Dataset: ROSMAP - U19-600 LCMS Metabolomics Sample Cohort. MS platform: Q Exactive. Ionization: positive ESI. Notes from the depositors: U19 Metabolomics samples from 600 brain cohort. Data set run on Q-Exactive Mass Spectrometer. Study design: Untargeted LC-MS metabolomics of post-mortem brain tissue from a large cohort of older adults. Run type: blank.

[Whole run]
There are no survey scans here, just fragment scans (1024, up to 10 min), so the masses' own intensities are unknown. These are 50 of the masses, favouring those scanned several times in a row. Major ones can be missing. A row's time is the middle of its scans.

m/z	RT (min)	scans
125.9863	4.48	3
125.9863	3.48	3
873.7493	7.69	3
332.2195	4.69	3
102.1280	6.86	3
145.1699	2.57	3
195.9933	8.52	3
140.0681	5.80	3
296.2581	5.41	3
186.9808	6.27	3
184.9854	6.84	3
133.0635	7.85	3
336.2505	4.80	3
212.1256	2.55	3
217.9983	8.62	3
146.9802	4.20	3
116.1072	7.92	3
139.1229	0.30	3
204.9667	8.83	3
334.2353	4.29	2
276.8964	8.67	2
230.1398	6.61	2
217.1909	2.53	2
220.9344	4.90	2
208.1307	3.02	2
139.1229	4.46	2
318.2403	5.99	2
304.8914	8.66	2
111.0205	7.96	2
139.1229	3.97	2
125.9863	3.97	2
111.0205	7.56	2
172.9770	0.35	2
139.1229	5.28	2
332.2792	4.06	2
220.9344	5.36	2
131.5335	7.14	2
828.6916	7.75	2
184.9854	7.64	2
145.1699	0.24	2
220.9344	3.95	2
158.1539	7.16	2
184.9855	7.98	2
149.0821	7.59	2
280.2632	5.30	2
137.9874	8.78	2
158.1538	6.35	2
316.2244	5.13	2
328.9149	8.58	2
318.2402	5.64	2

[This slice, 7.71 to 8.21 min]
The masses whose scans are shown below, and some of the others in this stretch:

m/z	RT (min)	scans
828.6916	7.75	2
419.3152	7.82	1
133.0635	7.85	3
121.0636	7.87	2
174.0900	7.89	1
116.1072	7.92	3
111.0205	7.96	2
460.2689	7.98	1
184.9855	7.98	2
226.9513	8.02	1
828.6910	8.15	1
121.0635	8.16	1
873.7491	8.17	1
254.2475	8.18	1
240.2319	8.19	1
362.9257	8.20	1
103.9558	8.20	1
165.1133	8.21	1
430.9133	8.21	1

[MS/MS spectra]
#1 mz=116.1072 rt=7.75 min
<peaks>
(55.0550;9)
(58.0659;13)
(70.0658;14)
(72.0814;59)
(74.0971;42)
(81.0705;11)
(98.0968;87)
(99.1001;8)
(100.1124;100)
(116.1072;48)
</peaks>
Composition C6H14NO+; not identified further. Class: Organooxygen compounds.
Assigned peaks:
- 116.1072 precursor
- 98.0968 C6H12N+
- 81.0705 C6H9+
- 74.0971 C4H12N+
- 72.0814 C4H10N+
- 70.0658 C4H8N+
- 58.0659 C3H8N+
- 55.0550 C4H7+

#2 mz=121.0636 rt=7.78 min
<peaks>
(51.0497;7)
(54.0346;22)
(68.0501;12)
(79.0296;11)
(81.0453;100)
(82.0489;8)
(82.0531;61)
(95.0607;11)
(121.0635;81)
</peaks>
Not annotated.

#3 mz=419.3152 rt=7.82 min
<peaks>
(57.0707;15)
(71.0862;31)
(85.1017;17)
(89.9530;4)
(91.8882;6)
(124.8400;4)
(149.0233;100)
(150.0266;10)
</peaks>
Candidate ion formulas, none certain: C26H43O4+, score 0.65. Top candidate: [M+H]+ of C26H42O4. Assuming C26H43O4+: fragment formulas: 149.0233 C8H5O3+, 85.1017 C6H13+, 71.0862 C5H11+, 57.0707 C4H9+. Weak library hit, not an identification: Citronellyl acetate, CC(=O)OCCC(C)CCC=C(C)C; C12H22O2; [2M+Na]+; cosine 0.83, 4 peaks.

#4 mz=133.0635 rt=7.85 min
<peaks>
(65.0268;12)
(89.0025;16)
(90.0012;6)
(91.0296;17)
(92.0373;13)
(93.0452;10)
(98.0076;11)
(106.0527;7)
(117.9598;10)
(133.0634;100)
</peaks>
Mass differences fit HCN to 106.0527.

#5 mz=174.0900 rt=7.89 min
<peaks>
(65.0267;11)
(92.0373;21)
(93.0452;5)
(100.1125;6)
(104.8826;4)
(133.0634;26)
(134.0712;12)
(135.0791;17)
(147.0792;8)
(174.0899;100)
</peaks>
Mass differences fit HCN to 147.0792.

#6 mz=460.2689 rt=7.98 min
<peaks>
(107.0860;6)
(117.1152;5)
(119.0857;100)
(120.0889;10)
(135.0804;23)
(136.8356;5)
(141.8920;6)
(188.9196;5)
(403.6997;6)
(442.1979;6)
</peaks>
Ion formula probably C26H38NO6+. This scan alone may not settle the call.
Assigned peaks:
- 135.0804 C9H11O+
- 119.0857 C9H11+
- 107.0860 C8H11+

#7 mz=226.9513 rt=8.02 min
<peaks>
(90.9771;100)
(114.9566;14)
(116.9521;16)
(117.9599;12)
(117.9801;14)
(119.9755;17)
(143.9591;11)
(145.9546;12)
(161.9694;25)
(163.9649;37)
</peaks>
Reads as salt cluster ion.

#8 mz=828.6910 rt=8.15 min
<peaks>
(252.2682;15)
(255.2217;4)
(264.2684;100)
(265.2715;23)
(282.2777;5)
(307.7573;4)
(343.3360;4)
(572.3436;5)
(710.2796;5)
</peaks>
C48H94NO9+; most likely C48H93NO9 as [M+H]+. No structure assigned. This scan alone may not settle the call.
Chance of each structure for C48H93NO9 [M+H]+:
- CCCCCCCCCCCCCC=CC(O)C(COC1OC(CO)C(O)C(O)C1O)NC(=O)OCCCCCCCCCCCCCCCCCCCCCCC (0.15)
- something else (0.85)
Assigned peaks:
- 343.3360 C25H43+
- 264.2684 C18H34N+
- 252.2682 C17H34N+

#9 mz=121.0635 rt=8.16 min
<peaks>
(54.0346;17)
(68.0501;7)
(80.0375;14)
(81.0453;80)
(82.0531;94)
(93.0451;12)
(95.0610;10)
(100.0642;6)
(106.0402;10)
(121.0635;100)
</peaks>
Not annotated.

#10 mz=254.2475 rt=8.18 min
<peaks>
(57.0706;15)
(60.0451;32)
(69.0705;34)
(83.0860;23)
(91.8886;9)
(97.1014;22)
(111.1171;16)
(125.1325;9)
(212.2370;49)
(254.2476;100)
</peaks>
C16H32NO+; most likely C16H31NO as [M+H]+. No structure assigned.
Assigned peaks:
- 254.2476 precursor
- 212.2370 C14H30N+
- 125.1325 C9H17+
- 111.1171 C8H15+
- 97.1014 C7H13+
- 83.0860 C6H11+
- 69.0705 C5H9+
- 60.0451 C2H6NO+
- 57.0706 C4H9+

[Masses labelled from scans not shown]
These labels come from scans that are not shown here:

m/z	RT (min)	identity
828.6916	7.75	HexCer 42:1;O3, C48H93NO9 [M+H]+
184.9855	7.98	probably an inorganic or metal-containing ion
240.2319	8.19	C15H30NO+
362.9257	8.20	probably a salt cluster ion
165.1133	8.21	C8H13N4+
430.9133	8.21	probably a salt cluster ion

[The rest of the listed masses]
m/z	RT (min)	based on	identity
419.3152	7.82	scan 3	unknown
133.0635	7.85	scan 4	unknown
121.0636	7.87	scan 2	unknown
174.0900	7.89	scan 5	unknown
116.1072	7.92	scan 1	C6H14NO+
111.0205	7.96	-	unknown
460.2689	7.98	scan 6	tentatively C26H38NO6+
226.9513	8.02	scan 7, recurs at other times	probably a salt cluster ion (perhaps background, or a peak's tail)
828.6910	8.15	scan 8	probably C48H93NO9 [M+H]+
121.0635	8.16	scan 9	unknown
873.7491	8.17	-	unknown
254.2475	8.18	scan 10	probably C16H31NO [M+H]+
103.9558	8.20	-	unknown